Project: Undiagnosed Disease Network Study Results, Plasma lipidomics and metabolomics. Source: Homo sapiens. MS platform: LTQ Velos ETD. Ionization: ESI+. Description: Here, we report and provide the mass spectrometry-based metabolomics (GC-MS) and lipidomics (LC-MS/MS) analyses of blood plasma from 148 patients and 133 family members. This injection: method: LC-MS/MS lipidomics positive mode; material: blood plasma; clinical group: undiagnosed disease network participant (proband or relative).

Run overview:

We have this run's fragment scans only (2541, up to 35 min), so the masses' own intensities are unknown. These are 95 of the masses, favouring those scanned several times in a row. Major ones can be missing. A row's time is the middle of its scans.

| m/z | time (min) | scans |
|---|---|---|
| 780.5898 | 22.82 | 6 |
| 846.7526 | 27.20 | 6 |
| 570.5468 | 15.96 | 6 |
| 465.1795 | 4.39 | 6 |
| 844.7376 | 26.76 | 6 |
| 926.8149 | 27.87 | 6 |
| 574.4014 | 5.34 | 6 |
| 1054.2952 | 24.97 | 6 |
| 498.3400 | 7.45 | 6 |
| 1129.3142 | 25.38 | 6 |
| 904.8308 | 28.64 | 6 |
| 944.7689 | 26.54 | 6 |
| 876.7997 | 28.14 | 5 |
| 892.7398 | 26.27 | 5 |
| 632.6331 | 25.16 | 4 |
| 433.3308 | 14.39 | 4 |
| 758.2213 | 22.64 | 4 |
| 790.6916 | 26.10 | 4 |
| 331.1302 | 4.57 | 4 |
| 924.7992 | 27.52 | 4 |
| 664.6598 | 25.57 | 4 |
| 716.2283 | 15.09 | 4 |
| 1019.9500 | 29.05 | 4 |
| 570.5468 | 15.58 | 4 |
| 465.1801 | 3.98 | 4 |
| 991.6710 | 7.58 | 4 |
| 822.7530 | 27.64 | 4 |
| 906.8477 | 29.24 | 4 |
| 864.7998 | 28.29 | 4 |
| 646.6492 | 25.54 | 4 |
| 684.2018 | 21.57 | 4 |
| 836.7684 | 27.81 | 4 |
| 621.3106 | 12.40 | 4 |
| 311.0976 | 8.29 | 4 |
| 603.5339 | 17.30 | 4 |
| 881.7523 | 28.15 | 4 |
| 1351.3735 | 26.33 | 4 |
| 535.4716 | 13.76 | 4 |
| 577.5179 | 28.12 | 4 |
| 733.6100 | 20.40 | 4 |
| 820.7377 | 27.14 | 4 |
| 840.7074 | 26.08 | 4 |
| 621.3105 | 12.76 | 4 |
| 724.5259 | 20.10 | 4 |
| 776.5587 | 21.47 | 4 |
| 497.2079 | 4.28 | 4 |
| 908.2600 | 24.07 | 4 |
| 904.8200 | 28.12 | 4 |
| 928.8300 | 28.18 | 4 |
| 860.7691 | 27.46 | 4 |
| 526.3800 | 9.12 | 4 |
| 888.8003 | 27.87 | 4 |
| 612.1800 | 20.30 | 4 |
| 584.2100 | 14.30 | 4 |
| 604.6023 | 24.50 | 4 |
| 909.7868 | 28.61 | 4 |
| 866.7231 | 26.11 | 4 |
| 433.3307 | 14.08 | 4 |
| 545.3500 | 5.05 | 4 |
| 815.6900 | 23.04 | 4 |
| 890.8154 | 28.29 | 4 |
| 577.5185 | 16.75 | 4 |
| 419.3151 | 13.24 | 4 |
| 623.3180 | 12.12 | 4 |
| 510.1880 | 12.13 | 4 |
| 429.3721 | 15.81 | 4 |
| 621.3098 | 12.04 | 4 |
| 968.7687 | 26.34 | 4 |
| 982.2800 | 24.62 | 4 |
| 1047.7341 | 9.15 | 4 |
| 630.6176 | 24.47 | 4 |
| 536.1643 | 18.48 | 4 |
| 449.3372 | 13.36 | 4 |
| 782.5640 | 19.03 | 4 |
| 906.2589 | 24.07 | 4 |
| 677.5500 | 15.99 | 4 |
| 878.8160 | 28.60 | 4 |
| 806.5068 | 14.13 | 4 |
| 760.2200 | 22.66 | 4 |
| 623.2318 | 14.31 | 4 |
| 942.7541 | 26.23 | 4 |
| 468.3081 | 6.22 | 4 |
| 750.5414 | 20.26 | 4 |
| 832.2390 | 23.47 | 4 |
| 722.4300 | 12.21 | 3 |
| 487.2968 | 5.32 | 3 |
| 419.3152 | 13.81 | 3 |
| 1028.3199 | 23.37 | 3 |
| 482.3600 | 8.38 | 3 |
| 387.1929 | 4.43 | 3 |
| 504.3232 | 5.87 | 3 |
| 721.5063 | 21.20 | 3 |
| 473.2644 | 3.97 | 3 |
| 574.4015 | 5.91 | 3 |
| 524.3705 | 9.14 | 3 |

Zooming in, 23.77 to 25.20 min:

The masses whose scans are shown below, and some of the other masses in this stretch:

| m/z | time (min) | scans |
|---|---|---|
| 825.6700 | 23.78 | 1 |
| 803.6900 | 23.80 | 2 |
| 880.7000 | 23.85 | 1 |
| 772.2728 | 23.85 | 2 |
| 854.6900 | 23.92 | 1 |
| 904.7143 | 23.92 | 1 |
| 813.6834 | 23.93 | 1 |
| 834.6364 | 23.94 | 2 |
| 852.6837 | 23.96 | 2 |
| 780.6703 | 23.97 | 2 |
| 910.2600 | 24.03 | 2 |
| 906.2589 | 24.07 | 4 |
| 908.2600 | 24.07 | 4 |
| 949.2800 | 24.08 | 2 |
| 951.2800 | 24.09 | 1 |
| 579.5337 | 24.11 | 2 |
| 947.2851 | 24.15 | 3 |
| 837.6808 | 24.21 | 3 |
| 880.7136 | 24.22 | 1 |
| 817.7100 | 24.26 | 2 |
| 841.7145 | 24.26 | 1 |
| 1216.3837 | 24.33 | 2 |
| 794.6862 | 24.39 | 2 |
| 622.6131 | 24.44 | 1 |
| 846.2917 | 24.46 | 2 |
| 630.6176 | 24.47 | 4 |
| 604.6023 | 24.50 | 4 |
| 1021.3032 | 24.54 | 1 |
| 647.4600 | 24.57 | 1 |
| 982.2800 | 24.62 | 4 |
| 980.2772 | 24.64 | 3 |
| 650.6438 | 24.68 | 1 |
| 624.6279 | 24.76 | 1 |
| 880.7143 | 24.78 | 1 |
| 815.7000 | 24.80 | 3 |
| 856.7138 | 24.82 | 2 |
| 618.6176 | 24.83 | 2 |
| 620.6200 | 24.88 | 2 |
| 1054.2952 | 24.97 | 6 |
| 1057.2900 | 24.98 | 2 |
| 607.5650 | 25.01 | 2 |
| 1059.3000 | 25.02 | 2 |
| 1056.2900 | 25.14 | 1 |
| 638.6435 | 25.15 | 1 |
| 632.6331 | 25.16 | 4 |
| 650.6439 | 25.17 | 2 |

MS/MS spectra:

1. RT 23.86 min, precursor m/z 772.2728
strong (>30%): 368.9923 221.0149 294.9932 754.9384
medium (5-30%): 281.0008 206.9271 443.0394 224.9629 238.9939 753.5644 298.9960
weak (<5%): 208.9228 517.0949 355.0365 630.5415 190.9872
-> Likely siloxane background ion. This scan alone may not settle the call. (p = 0.93)

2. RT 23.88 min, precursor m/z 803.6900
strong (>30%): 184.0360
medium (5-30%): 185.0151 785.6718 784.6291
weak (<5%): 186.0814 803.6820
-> Tentatively the lipid SM 41:1;O2 (C46H93N2O6P, [M+H]+). The selected precursor is its M+2 isotope peak. (p = 0.64)

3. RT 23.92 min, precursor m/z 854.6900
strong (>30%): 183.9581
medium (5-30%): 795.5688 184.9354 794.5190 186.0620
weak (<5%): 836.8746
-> Tentative composition C50H95NO7P+. The selected precursor is its M+2 isotope peak.

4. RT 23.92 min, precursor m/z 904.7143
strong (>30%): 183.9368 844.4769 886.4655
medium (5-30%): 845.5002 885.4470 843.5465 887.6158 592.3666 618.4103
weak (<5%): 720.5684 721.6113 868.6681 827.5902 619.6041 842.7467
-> Tentative composition C54H99NO7P+. This scan alone may not settle the call. Much of the strong signal is not assigned to this ion.

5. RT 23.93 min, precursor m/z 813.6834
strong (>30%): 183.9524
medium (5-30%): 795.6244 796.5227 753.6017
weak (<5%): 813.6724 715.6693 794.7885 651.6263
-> Tentative composition C47H94N2O6P+. This scan alone may not settle the call. Much of the strong signal is not assigned to this ion.

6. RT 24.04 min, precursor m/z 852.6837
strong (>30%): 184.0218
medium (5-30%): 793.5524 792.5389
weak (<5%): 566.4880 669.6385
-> Tentative composition C50H95NO7P+. This scan alone may not settle the call. Much of the strong signal is not assigned to this ion.

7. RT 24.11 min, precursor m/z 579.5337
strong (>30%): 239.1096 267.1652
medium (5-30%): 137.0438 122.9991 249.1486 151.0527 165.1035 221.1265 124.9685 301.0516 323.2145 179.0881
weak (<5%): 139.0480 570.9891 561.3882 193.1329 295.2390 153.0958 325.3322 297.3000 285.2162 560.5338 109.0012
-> Composition C37H71O4+; not identified further. This scan alone may not settle the call. Much of the strong signal is not assigned to this ion.

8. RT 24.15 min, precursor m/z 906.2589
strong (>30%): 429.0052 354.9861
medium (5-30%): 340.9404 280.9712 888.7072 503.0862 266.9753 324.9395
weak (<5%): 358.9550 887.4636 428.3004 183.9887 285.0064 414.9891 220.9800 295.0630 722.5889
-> Likely siloxane background ion. This scan alone may not settle the call. (p = 0.93)

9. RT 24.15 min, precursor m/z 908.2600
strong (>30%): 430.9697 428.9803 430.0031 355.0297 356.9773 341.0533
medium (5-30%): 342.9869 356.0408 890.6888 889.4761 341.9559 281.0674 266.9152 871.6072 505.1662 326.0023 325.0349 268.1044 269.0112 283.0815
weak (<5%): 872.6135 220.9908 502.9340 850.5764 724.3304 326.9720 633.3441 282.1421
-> Likely siloxane background ion. This scan alone may not settle the call. (p = 0.93)

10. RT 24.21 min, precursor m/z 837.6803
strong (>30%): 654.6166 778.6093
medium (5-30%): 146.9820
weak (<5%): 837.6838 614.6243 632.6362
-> Likely the lipid SM 42:1;O2 (C47H95N2O6P, [M+Na]+). (p = 0.83).
Peaks: m/z 146.9820 C2H5NaO4P+; m/z 778.6093 C44H86NNaO6P+ loss of C3H9N; m/z 837.6838 C47H95N2NaO6P+ precursor

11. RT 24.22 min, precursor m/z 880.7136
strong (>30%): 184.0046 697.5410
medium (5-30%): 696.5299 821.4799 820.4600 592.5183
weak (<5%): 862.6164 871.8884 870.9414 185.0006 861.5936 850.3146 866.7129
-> Composition C52H99NO7P+; not identified further. This scan alone may not settle the call.

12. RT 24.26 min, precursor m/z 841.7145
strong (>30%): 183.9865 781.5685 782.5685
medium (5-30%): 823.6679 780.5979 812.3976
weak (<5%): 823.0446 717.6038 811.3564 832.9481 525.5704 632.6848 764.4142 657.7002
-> Tentative composition C49H98N2O6P+. This scan alone may not settle the call. Much of the strong signal is not assigned to this ion.

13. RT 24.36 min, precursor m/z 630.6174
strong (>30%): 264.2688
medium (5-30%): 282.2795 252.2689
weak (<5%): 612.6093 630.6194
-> Tentatively the lipid Cer 42:2;O2 (C42H81NO3, [M+H-H2O]+). (p = 0.67).
Peaks: m/z 252.2689 C17H34N+; m/z 264.2688 C18H34N+; m/z 282.2795 C18H36NO+; m/z 630.6194 C42H80NO2+ precursor

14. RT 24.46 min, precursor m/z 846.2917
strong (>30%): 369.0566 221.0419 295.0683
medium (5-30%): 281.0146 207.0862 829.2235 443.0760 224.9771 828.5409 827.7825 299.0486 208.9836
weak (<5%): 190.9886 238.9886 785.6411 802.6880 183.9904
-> Likely siloxane background ion. This scan alone may not settle the call. (p = 0.93)

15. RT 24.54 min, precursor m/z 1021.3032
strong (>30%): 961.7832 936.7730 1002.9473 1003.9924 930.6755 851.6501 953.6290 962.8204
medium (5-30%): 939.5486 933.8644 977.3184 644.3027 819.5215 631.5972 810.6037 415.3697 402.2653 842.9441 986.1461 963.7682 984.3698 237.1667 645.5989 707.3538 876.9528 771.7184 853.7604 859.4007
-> Tentative composition C47H54N2NaO22+. This ion alone may not settle the call. Much of the strong signal is not assigned to this ion.

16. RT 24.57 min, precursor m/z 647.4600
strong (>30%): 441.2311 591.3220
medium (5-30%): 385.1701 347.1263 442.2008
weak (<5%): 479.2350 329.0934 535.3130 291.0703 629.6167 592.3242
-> Tentative composition C42H64O3P+. This scan alone may not settle the call. Much of the strong signal is not assigned to this ion.

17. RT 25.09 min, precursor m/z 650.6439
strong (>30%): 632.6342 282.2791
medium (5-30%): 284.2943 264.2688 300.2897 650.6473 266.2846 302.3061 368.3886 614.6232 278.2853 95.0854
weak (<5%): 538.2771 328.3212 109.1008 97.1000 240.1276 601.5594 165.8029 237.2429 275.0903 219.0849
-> Tentatively the lipid Cer 42:1;O2 (C42H83NO3, [M+H]+). (p = 0.52).
Peaks: m/z 95.0854 C7H11+; m/z 264.2688 C18H34N+; m/z 266.2846 C18H36N+; m/z 278.2853 C19H36N+; m/z 282.2791 C18H36NO+; m/z 284.2943 C18H38NO+; m/z 300.2897 C18H38NO2+; m/z 302.3061 C18H40NO2+; m/z 368.3886 C24H50NO+; m/z 614.6232 C42H80NO+ loss of 2 H2O; m/z 632.6342 C42H82NO2+ loss of H2O; m/z 650.6473 C42H84NO3+ precursor

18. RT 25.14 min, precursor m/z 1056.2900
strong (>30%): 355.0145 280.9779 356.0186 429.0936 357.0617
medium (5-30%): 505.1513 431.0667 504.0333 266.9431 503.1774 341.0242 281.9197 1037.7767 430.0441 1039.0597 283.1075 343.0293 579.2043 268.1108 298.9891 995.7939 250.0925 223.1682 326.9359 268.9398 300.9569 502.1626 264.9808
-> Likely siloxane background ion. This scan alone may not settle the call. (p = 0.89)

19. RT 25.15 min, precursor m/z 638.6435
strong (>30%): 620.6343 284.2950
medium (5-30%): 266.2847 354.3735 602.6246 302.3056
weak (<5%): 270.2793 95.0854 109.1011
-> Likely the lipid Cer 41:0;O2 (C41H83NO3, [M+H]+). (p = 0.82).
Peaks: m/z 266.2847 C18H36N+; m/z 284.2950 C18H38NO+; m/z 302.3056 C18H40NO2+; m/z 354.3735 C23H48NO+; m/z 602.6246 C41H80NO+ loss of 2 H2O; m/z 620.6343 C41H82NO2+ loss of H2O

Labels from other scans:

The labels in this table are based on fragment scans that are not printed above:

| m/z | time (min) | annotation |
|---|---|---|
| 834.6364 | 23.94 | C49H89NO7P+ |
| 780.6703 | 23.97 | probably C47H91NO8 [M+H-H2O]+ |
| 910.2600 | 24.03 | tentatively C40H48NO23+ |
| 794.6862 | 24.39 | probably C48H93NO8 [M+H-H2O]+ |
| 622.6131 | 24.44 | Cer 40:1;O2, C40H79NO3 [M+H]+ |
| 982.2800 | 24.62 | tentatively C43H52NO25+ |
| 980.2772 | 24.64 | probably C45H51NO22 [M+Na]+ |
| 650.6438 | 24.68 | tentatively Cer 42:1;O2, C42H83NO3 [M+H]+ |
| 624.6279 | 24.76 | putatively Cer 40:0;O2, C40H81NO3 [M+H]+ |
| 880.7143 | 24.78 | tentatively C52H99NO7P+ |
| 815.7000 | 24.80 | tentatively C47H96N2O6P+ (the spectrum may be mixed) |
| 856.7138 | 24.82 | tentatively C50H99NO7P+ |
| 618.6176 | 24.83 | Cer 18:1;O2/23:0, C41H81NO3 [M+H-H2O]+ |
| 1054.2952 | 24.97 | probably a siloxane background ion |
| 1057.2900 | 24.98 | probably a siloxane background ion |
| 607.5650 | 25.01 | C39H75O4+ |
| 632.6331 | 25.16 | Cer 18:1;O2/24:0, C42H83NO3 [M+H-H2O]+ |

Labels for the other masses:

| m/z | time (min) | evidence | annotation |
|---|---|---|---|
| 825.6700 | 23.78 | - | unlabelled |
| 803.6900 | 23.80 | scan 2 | perhaps an isotope peak of C46H94N2O6P+ |
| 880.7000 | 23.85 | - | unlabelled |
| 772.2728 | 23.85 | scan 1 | probably a siloxane background ion |
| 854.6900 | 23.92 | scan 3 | perhaps an isotope peak of C50H95NO7P+ |
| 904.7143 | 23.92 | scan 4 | tentatively C54H99NO7P+ (the spectrum may be mixed) |
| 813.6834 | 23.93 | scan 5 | tentatively C47H94N2O6P+ (the spectrum may be mixed) |
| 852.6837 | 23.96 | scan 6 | tentatively C50H95NO7P+ (the spectrum may be mixed) |
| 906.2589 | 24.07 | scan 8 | probably a siloxane background ion |
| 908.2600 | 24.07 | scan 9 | probably a siloxane background ion |
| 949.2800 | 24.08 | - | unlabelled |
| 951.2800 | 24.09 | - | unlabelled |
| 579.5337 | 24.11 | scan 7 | probably C37H71O4+ (the spectrum may be mixed) |
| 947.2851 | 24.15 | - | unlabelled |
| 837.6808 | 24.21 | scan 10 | likely SM 42:1;O2, C47H95N2O6P [M+Na]+ |
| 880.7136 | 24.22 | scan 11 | probably C52H99NO7P+ |
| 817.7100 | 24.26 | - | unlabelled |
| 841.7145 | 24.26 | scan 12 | tentatively C49H98N2O6P+ (the spectrum may be mixed) |
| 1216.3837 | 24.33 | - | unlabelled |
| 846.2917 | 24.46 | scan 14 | probably a siloxane background ion |
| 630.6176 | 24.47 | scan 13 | tentatively Cer 42:2;O2, C42H81NO3 [M+H-H2O]+ |
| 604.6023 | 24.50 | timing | probably [M+H-H2O]+ of the molecule that gives 622.6131 (Cer 40:1;O2) |
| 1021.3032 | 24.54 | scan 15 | tentatively C47H54N2NaO22+ (the spectrum may be mixed) |
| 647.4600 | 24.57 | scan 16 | tentatively C42H64O3P+ (the spectrum may be mixed) |
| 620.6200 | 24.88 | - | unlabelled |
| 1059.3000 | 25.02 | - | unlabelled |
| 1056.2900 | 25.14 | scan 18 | probably a siloxane background ion |
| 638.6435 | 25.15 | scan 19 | likely Cer 41:0;O2, C41H83NO3 [M+H]+ |
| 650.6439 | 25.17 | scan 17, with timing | probably [M+H]+ of the molecule that gives 632.6331 (Cer 18:1;O2/24:0) |

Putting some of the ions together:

- At 24.44 min, 2 masses probably come from one molecule, Cer 40:1;O2 (C40H79NO3): 622.6131 [M+H]+ and 604.6023 [M+H-H2O]+.
- At 25.16 min, 2 masses probably come from one molecule, Cer 18:1;O2/24:0 (C42H83NO3): 632.6331 [M+H-H2O]+ and 650.6439 [M+H]+.